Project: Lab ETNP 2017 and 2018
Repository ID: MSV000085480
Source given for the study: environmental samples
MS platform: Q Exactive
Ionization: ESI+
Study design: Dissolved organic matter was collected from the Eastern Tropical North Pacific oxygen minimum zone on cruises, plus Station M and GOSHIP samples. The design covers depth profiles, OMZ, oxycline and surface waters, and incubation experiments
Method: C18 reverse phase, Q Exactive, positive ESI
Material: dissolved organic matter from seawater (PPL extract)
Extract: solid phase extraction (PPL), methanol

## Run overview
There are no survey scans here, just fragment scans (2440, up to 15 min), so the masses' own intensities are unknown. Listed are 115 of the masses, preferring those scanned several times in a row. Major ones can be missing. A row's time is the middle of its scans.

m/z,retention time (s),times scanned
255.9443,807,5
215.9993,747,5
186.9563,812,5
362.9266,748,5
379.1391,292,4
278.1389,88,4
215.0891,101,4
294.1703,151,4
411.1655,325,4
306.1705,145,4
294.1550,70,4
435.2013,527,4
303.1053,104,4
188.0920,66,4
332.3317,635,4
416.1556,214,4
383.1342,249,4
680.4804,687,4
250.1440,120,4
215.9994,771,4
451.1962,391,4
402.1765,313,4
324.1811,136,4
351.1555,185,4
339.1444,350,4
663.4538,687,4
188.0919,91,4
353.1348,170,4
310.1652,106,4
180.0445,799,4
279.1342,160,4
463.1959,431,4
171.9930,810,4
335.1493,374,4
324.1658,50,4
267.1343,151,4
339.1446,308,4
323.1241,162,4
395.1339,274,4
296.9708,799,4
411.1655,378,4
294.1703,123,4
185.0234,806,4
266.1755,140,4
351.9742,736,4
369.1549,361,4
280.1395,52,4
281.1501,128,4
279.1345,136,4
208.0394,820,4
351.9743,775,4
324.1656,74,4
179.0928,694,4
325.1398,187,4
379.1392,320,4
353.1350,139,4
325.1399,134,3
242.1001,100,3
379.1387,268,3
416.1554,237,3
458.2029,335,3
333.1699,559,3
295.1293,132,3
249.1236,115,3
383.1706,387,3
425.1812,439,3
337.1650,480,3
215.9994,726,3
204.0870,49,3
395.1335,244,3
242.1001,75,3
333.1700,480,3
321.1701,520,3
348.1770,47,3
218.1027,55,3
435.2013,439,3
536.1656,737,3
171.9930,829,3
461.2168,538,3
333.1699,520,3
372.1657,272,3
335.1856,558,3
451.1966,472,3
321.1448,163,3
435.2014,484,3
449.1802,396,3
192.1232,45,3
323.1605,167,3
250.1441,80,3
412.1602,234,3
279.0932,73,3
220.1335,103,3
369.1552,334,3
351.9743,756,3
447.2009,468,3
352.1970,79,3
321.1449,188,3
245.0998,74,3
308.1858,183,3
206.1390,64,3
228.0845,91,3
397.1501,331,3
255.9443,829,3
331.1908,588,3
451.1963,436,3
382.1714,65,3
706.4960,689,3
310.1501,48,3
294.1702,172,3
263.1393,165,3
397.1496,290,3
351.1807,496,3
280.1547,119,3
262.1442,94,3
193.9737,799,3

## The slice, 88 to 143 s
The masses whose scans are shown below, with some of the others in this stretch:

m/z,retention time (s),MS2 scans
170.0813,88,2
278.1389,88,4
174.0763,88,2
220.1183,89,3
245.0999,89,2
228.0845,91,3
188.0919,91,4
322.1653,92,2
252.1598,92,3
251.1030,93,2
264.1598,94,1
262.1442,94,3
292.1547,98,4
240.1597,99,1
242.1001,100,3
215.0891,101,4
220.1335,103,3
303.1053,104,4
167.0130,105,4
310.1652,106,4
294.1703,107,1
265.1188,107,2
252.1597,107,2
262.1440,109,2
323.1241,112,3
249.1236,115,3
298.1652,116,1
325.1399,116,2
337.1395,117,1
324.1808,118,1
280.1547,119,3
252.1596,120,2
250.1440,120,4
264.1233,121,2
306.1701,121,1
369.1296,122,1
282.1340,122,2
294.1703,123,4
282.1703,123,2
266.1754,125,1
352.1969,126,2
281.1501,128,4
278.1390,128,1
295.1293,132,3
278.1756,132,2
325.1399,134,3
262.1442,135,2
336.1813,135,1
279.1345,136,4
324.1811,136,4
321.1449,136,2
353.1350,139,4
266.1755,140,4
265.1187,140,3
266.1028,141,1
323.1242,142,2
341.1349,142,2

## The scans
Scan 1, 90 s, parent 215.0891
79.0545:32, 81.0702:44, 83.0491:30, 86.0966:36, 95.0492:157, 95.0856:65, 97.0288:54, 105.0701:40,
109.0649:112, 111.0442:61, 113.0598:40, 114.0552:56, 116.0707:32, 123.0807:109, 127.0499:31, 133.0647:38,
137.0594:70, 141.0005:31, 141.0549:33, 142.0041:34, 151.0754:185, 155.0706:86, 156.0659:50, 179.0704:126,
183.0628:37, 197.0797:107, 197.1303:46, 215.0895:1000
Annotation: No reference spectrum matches. No formula scored well. Losses from the precursor: H2O to 197.0797, CH4O to 183.0628. Fragments with one fitting formula: 156.0659 C7H10NO3+, 141.0549 C7H9O3+, 105.0701 C8H9+, 79.0545 C6H7+.

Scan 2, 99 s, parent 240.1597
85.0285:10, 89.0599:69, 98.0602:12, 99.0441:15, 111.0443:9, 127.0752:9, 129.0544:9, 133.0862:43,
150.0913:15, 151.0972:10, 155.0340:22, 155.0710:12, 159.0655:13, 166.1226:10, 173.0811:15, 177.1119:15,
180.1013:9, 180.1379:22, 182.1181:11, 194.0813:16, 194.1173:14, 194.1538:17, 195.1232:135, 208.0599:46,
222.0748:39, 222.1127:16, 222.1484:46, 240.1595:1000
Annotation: Tentative composition C13H22NO3+. This scan alone may not settle the call.

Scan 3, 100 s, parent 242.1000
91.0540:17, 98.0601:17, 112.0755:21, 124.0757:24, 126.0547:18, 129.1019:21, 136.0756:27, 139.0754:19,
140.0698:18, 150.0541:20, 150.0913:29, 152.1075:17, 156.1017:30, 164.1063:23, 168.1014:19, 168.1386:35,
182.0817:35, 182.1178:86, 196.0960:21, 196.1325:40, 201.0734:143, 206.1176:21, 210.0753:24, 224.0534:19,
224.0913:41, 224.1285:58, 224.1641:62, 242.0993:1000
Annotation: Tentative composition C9H17NNaO5+. This scan alone may not settle the call.

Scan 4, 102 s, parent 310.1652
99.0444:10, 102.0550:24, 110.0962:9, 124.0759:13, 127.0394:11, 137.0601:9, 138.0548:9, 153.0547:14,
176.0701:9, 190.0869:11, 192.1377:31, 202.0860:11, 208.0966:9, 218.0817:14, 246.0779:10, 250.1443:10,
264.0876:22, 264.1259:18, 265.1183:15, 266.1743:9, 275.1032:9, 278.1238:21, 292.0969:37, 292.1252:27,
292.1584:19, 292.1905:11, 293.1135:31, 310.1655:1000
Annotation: Tentative composition C16H24NO5+. This scan alone may not settle the call.

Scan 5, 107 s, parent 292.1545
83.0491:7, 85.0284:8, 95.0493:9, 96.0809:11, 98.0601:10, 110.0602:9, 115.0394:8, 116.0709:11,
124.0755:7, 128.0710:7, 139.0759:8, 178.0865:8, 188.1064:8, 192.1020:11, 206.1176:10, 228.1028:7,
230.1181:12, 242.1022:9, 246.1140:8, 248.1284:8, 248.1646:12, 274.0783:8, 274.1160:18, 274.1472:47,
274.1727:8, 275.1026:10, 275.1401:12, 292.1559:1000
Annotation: Tentative composition C16H22NO4+. (p = 0.81).
Annotated peaks:
- 292.1559 = C16H22NO4+ (precursor)
- 248.1646 = C15H22NO2+ loss of CO2
- 248.1284 = C14H18NO3+ loss of C2H4O
- 230.1181 = C14H16NO2+ loss of C2H6O2
- 228.1028 = C14H14NO2+
- 206.1176 = C12H16NO2+ loss of C4H6O2
- 192.1020 = C11H14NO2+
- 188.1064 = C12H14NO+
- 178.0865 = C10H12NO2+
- 139.0759 = C8H11O2+
- 128.0710 = C6H10NO2+
- 124.0755 = C7H10NO+
- 116.0709 = C5H10NO2+
- 115.0394 = C5H7O3+
- 110.0602 = C6H8NO+
- 98.0601 = C5H8NO+
- 96.0809 = C6H10N+
- 95.0493 = C6H7O+
- 85.0284 = C4H5O2+
- 83.0491 = C5H7O+

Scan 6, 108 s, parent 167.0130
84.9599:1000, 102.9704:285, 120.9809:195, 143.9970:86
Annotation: Reads as inorganic or metal-containing ion. (p = 0.80)

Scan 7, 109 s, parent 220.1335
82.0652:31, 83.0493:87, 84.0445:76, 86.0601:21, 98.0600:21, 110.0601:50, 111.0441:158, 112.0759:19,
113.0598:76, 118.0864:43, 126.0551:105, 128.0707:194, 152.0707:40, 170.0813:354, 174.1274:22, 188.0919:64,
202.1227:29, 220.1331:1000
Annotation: Likely formula C13H17NO2 ([M+H]+, ion C13H18NO2+). (p = 0.78).
Annotated peaks:
- 220.1331 = C13H18NO2+ (precursor)
- 202.1227 = C13H16NO+ loss of H2O
- 174.1274 = C12H16N+ loss of CH2O2
- 152.0707 = C8H10NO2+ loss of C5H8
- 128.0707 = C6H10NO2+ loss of C7H8
- 126.0551 = C6H8NO2+ loss of C7H10
- 118.0864 = C5H12NO2+
- 113.0598 = C6H9O2+
- 112.0759 = C6H10NO+
- 111.0441 = C6H7O2+
- 110.0601 = C6H8NO+
- 98.0600 = C5H8NO+
- 86.0601 = C4H8NO+
- 84.0445 = C4H6NO+
- 83.0493 = C5H7O+
- 82.0652 = C5H8N+

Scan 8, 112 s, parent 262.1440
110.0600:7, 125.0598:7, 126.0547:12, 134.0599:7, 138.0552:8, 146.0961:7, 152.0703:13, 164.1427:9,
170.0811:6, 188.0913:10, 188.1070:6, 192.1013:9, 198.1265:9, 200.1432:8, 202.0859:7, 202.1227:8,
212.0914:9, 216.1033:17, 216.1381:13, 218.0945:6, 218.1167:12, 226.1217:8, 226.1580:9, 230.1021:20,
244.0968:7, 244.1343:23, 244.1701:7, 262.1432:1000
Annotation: Likely formula C15H19NO3 ([M+H]+, ion C15H20NO3+). (p = 0.79).
Possible structures for C15H19NO3 [M+H]+ (probability):
- CC1=C2C3OC(=O)C(C)C3CCC2(C)C=CC1=NO (0.20)
- not listed (0.80)
Annotated peaks:
- 262.1432 = C15H20NO3+ (precursor)
- 244.1343 = C15H18NO2+ loss of H2O
- 218.0945 = C13H14O3+•
- 216.1381 = C14H18NO+ loss of CH2O2
- 202.1227 = C13H16NO+ loss of C2H4O2
- 202.0859 = C12H12NO2+ loss of C3H8O
- 200.1432 = C14H18N+ loss of CH2O3
- 192.1013 = C11H14NO2+ loss of C4H6O
- 188.1070 = C12H14NO+ loss of C3H6O2
- 170.0811 = C8H12NO3+ loss of C7H8
- 164.1427 = C11H18N+ loss of C4H2O3
- 152.0703 = C8H10NO2+
- 146.0961 = C10H12N+
- 138.0552 = C7H8NO2+
- 134.0599 = C8H8NO+
- 126.0547 = C6H8NO2+
- 125.0598 = C7H9O2+
- 110.0600 = C6H8NO+

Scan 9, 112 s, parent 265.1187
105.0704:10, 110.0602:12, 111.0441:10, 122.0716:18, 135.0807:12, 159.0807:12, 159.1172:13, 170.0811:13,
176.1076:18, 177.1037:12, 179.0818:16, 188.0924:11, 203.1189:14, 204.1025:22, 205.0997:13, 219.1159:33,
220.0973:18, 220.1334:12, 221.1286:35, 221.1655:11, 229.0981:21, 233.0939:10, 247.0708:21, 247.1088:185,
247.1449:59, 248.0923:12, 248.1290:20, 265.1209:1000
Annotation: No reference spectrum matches. No formula scored well. Losses from the precursor: H2O to 247.1088, 2 H2O to 229.0981, CO2 to 221.1286. Fragments with one fitting formula: 170.0811 C8H12NO3+, 159.1172 C12H15+, 135.0807 C9H11O+, 122.0716 C6H8N3+, 111.0441 C6H7O2+, 110.0602 C6H8NO+, 105.0704 C8H9+.

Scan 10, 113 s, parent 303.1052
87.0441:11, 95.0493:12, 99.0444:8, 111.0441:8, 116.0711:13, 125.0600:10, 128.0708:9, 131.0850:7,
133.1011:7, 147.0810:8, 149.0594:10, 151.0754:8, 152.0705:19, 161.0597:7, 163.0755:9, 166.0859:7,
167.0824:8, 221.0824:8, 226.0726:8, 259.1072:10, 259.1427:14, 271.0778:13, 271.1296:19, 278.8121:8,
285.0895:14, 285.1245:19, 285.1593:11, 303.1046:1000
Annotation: Ion formula C11H20NaO8+; adduct and structure open. This scan alone may not settle the call.

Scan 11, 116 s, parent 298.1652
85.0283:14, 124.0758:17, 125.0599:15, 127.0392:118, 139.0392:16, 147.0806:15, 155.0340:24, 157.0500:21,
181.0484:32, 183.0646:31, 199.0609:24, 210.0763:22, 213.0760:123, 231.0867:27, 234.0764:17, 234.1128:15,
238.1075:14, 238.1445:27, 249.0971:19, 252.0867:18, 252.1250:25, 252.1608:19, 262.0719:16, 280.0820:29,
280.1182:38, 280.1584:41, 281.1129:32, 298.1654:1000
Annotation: Tentative composition C15H24NO5+. (p = 0.67).
Annotated peaks:
- 298.1654 = C15H24NO5+ (precursor)
- 238.1445 = C13H20NO3+ loss of C2H4O2
- 238.1075 = C12H16NO4+ loss of C3H8O
- 234.1128 = C13H16NO3+
- 213.0760 = C10H13O5+ loss of C5H11N
- 210.0763 = C10H12NO4+ loss of C5H12O
- 199.0609 = C9H11O5+ loss of C6H13N
- 183.0646 = C9H11O4+
- 157.0500 = C7H9O4+
- 155.0340 = C7H7O4+
- 147.0806 = C10H11O+
- 139.0392 = C7H7O3+
- 127.0392 = C6H7O3+
- 125.0599 = C7H9O2+
- 124.0758 = C7H10NO+
- 85.0283 = C4H5O2+

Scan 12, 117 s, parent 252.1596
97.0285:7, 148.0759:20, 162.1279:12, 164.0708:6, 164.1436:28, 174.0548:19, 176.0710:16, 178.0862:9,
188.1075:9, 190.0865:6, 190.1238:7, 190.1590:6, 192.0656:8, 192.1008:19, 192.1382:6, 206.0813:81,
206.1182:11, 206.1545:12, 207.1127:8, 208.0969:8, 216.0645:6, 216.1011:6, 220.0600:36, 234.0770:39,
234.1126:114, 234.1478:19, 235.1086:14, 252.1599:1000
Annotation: Tentative composition C14H22NO3+.

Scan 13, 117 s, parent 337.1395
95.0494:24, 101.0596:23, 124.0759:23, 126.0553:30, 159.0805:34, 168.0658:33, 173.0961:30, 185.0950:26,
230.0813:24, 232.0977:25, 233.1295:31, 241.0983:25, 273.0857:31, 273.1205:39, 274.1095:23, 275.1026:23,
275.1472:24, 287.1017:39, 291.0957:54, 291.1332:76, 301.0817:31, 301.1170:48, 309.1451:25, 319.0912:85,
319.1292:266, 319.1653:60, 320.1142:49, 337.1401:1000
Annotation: Likely formula C16H20N2O6 ([M+H]+, ion C16H21N2O6+). (p = 0.80).
Annotated peaks:
- 337.1401 = C16H21N2O6+ (precursor)
- 320.1142 = C16H18NO6+ loss of NH3
- 319.1292 = C16H19N2O5+ loss of H2O
- 309.1451 = C15H21N2O5+ loss of CO
- 275.1026 = C14H15N2O4+ loss of C2H6O2
- 273.1205 = C12H19NO6+•
- 241.0983 = C14H13N2O2+
- 233.1295 = C13H17N2O2+
- 232.0977 = C13H14NO3+
- 230.0813 = C13H12NO3+
- 173.0961 = C12H13O+
- 168.0658 = C8H10NO3+
- 159.0805 = C11H11O+
- 126.0553 = C6H8NO2+
- 124.0759 = C7H10NO+
- 101.0596 = C5H9O2+
- 95.0494 = C6H7O+

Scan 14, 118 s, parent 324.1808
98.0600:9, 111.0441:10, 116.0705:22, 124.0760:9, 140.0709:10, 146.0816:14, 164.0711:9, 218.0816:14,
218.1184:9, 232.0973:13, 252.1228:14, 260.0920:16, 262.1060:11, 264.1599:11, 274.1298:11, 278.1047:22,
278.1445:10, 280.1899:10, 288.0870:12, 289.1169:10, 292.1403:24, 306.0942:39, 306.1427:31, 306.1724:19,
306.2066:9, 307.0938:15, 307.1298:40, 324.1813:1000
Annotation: Tentative composition C17H26NO5+. This scan alone may not settle the call.

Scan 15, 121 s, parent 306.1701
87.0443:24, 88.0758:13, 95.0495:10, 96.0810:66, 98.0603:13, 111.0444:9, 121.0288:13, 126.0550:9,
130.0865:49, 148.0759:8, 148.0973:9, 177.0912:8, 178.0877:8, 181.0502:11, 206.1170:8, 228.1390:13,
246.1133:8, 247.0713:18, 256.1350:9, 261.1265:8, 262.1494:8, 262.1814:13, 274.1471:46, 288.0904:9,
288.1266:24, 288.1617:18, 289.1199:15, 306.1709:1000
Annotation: Likely formula C17H23NO4 ([M+H]+, ion C17H24NO4+). (p = 0.70).
Possible structures for C17H23NO4 [M+H]+ (probability):
- COC1CC=C2CCN3CCCC4(O)COC(=O)C=C4C23C1 (0.09)
- COC1CC=C2CCN3CCCC4(CO)OC(=O)C=C4C23C1 (0.05)
- not listed (0.86)
Annotated peaks:
- 306.1709 = C17H24NO4+ (precursor)
- 262.1814 = C16H24NO2+ loss of CO2
- 246.1133 = C14H16NO3+ loss of C3H8O
- 228.1390 = C15H18NO+ loss of C2H6O3
- 206.1170 = C12H16NO2+
- 181.0502 = C9H9O4+
- 177.0912 = C11H13O2+
- 148.0973 = C6H14NO3+
- 148.0759 = C9H10NO+
- 130.0865 = C6H12NO2+
- 126.0550 = C6H8NO2+
- 121.0288 = C7H5O2+
- 111.0444 = C6H7O2+
- 98.0603 = C5H8NO+
- 96.0810 = C6H10N+
- 95.0495 = C6H7O+
- 88.0758 = C4H10NO+
- 87.0443 = C4H7O2+

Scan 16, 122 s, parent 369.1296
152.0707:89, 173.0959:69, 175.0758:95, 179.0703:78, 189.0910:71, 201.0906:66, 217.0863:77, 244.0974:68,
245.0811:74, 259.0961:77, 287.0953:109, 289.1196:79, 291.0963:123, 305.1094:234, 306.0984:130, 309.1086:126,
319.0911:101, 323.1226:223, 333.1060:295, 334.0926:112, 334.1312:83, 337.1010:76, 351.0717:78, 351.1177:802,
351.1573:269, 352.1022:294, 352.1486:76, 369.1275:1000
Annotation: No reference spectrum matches. No formula scored well. Losses from the precursor: NH3 to 352.1022, H2O + NH3 to 334.0926, C2H4O2 to 309.1086. Fragments with one fitting formula: 173.0959 C12H13O+, 152.0707 C8H10NO2+.

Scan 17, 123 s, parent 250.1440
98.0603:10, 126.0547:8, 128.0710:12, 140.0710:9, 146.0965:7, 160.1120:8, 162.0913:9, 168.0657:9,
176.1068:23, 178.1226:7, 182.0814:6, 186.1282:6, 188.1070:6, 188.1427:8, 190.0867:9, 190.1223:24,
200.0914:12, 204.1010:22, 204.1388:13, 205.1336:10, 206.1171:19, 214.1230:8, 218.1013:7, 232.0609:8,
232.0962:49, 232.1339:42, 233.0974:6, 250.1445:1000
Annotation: Ion formula C14H20NO3+; adduct and structure open. (p = 1.00).
Annotated peaks:
- 250.1445 = C14H20NO3+ (precursor)
- 232.1339 = C14H18NO2+ loss of H2O
- 214.1230 = C14H16NO+ loss of 2 H2O
- 206.1171 = C12H16NO2+ loss of C2H4O
- 204.1388 = C13H18NO+ loss of CH2O2
- 190.1223 = C12H16NO+ loss of C2H4O2
- 190.0867 = C11H12NO2+ loss of C3H8O
- 188.1427 = C13H18N+ loss of CH2O3
- 188.1070 = C12H14NO+ loss of C2H6O2
- 186.1282 = C13H16N+ loss of CH2O2 + H2O
- 182.0814 = C9H12NO3+ loss of C5H8
- 178.1226 = C11H16NO+ loss of C3H4O2
- 176.1068 = C11H14NO+ loss of C3H6O2
- 168.0657 = C8H10NO3+ loss of C6H10
- 162.0913 = C10H12NO+ loss of C4H8O2
- 160.1120 = C11H14N+ loss of C3H6O3
- 146.0965 = C10H12N+
- 140.0710 = C7H10NO2+
- 128.0710 = C6H10NO2+
- 126.0547 = C6H8NO2+
- 98.0603 = C5H8NO+

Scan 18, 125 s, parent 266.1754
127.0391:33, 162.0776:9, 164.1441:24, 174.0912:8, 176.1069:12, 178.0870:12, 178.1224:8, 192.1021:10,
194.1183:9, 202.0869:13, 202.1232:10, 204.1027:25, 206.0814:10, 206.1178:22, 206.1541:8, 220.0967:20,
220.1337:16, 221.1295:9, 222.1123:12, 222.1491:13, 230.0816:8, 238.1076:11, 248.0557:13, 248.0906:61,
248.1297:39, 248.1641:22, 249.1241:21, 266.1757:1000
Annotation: Tentative composition C15H24NO3+. (p = 0.75).
Annotated peaks:
- 266.1757 = C15H24NO3+ (precursor)
- 248.1641 = C15H22NO2+ loss of H2O
- 222.1491 = C13H20NO2+ loss of C2H4O
- 222.1123 = C12H16NO3+ loss of C3H8
- 220.1337 = C13H18NO2+ loss of C2H6O
- 206.1541 = C13H20NO+ loss of C2H4O2
- 206.1178 = C12H16NO2+ loss of C3H8O
- 204.1027 = C12H14NO2+
- 202.1232 = C13H16NO+
- 194.1183 = C11H16NO2+ loss of C4H8O
- 192.1021 = C11H14NO2+ loss of C4H10O
- 178.1224 = C11H16NO+ loss of C4H8O2
- 178.0870 = C10H12NO2+ loss of C5H12O
- 176.1069 = C11H14NO+ loss of C4H10O2
- 164.1441 = C11H18N+
- 127.0391 = C6H7O3+

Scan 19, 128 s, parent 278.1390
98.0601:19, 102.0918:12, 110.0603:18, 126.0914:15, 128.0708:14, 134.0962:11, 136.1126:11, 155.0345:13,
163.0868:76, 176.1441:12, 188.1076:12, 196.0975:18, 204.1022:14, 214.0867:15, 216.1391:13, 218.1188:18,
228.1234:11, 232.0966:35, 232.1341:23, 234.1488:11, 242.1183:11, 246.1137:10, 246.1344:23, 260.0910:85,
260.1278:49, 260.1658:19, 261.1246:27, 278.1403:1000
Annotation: Likely formula C15H19NO4 ([M+H]+, ion C15H20NO4+). (p = 0.78).
Annotated peaks:
- 278.1403 = C15H20NO4+ (precursor)
- 260.1278 = C15H18NO3+ loss of H2O
- 246.1137 = C14H16NO3+ loss of CH4O
- 242.1183 = C15H16NO2+ loss of 2 H2O
- 234.1488 = C14H20NO2+ loss of CO2
- 232.1341 = C14H18NO2+ loss of CH2O2
- 232.0966 = C13H14NO3+ loss of C2H6O
- 228.1234 = C11H18NO4+ loss of C4H2
- 218.1188 = C13H16NO2+ loss of C2H4O2
- 216.1391 = C14H18NO+ loss of CH2O3
- 214.0867 = C13H12NO2+
- 204.1022 = C12H14NO2+ loss of C3H6O2
- 196.0975 = C10H14NO3+ loss of C5H6O
- 188.1076 = C12H14NO+ loss of C3H6O3
- 176.1441 = C12H18N+
- 155.0345 = C7H7O4+
- 136.1126 = C9H14N+
- 134.0962 = C9H12N+
- 128.0708 = C6H10NO2+
- 126.0914 = C7H12NO+
- 110.0603 = C6H8NO+
- 102.0918 = C5H12NO+
- 98.0601 = C5H8NO+

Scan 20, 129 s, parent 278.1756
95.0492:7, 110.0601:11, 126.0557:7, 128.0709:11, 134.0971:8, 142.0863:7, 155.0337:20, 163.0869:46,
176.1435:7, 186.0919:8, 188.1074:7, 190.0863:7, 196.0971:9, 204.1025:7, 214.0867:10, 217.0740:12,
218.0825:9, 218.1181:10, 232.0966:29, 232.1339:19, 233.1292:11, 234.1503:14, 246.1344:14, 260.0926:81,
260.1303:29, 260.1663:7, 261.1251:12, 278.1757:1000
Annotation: Ion formula C16H24NO3+; adduct and structure open. This scan alone may not settle the call.

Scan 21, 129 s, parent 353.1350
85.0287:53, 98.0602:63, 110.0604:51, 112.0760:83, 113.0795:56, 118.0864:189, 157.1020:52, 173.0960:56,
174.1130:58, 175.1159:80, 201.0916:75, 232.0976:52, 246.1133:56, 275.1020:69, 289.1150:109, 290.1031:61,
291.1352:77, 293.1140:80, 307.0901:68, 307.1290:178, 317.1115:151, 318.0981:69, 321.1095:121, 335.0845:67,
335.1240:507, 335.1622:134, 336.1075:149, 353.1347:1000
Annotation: Tentative composition C16H21N2O7+. (p = 0.89).
Annotated peaks:
- 353.1347 = C16H21N2O7+ (precursor)
- 336.1075 = C16H18NO7+ loss of NH3
- 335.1240 = C16H19N2O6+ loss of H2O
- 321.1095 = C15H17N2O6+ loss of CH4O
- 318.0981 = C16H16NO6+ loss of H2O + NH3
- 307.1290 = C15H19N2O5+ loss of CH2O2
- 293.1140 = C14H17N2O5+ loss of C2H4O2
- 291.1352 = C15H19N2O4+ loss of CH2O3
- 290.1031 = C15H16NO5+ loss of CH5NO2
- 246.1133 = C14H16NO3+
- 232.0976 = C13H14NO3+
- 201.0916 = C13H13O2+
- 174.1130 = C8H16NO3+
- 173.0960 = C12H13O+
- 157.1020 = C12H13+
- 118.0864 = C5H12NO2+
- 112.0760 = C6H10NO+
- 110.0604 = C6H8NO+
- 98.0602 = C5H8NO+
- 85.0287 = C4H5O2+

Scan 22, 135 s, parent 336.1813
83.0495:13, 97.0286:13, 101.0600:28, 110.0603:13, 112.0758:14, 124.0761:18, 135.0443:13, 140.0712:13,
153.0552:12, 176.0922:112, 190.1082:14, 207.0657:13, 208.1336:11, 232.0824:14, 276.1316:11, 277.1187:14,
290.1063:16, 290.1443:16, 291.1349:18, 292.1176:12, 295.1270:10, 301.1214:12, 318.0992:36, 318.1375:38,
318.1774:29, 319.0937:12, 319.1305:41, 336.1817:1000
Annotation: Tentative composition C18H26NO5+. This scan alone may not settle the call. (p = 0.79).
Annotated peaks:
- 336.1817 = C18H26NO5+ (precursor)
- 292.1176 = C15H18NO5+ loss of C3H8
- 208.1336 = C12H18NO2+
- 207.0657 = C11H11O4+
- 190.1082 = C8H16NO4+
- 176.0922 = C7H14NO4+
- 153.0552 = C8H9O3+
- 140.0712 = C7H10NO2+
- 135.0443 = C8H7O2+
- 124.0761 = C7H10NO+
- 112.0758 = C6H10NO+
- 110.0603 = C6H8NO+
- 101.0600 = C5H9O2+
- 97.0286 = C5H5O2+
- 83.0495 = C5H7O+

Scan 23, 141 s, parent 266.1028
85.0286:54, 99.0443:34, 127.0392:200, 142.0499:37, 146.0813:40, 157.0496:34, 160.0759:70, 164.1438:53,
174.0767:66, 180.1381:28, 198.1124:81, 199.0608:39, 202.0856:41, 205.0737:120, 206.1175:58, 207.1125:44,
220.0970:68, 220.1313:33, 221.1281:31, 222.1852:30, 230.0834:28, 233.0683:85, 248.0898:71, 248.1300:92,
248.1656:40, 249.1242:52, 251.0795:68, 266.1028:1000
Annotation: Tentative composition C13H16NO5+. (p = 0.86).
Annotated peaks:
- 266.1028 = C13H16NO5+ (precursor)
- 251.0795 = C12H13NO5+•
- 233.0683 = C12H11NO4+•
- 220.0970 = C12H14NO3+ loss of CH2O2
- 205.0737 = C11H11NO3+•
- 202.0856 = C12H12NO2+ loss of CH2O2 + H2O
- 199.0608 = C9H11O5+ loss of C4H5N
- 174.0767 = C7H12NO4+ loss of C6H4O
- 160.0759 = C10H10NO+
- 157.0496 = C7H9O4+
- 146.0813 = C6H12NO3+
- 142.0499 = C6H8NO3+
- 127.0392 = C6H7O3+
- 99.0443 = C5H7O2+
- 85.0286 = C4H5O2+

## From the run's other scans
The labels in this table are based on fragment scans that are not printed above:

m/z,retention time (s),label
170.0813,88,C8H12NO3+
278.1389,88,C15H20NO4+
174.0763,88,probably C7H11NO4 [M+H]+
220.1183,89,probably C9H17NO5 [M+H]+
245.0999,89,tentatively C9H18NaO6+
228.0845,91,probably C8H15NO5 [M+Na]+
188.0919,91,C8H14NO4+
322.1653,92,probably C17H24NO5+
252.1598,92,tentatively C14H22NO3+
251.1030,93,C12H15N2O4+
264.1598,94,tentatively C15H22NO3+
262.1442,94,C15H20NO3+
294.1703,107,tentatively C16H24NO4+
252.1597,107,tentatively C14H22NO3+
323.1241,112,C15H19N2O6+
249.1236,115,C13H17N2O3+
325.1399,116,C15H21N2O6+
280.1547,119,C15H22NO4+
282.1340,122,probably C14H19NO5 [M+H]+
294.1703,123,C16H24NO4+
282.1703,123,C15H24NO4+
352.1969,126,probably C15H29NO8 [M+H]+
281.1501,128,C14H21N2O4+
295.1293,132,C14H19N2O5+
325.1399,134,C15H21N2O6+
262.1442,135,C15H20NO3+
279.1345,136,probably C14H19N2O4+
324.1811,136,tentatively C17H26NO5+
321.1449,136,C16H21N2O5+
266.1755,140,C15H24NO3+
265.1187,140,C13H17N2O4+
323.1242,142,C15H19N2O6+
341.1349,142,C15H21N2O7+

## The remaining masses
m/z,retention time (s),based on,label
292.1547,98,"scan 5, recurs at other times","tentatively C16H22NO4+ (perhaps background, or a peak's tail)"
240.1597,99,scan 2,tentatively C13H22NO3+
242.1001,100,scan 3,tentatively C9H17NNaO5+
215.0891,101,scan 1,no label
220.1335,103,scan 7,probably C13H17NO2 [M+H]+
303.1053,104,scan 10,probably C11H20NaO8+
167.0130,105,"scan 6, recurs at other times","probably an inorganic or metal-containing ion (perhaps background, or a peak's tail)"
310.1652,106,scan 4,tentatively C16H24NO5+
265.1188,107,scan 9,no label
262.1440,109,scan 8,probably C15H19NO3 [M+H]+
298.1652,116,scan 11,tentatively C15H24NO5+
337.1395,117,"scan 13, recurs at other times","probably C16H20N2O6 [M+H]+ (perhaps background, or a peak's tail)"
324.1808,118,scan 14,tentatively C17H26NO5+
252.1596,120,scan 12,tentatively C14H22NO3+
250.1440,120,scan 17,C14H20NO3+
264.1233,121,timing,probably [M+H-H2O]+ of the molecule that gives 282.1340 (C14H19NO5)
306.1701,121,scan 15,probably C17H23NO4 [M+H]+
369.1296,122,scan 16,no label
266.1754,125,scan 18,tentatively C15H24NO3+
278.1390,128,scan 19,probably C15H19NO4 [M+H]+
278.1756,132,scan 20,probably C16H24NO3+
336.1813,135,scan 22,tentatively C18H26NO5+
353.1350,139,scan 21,tentatively C16H21N2O7+
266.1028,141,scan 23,tentatively C13H16NO5+

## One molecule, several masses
- At 122 s, 2 masses probably come from one molecule, C14H19NO5: 282.1340 [M+H]+ and 264.1233 [M+H-H2O]+.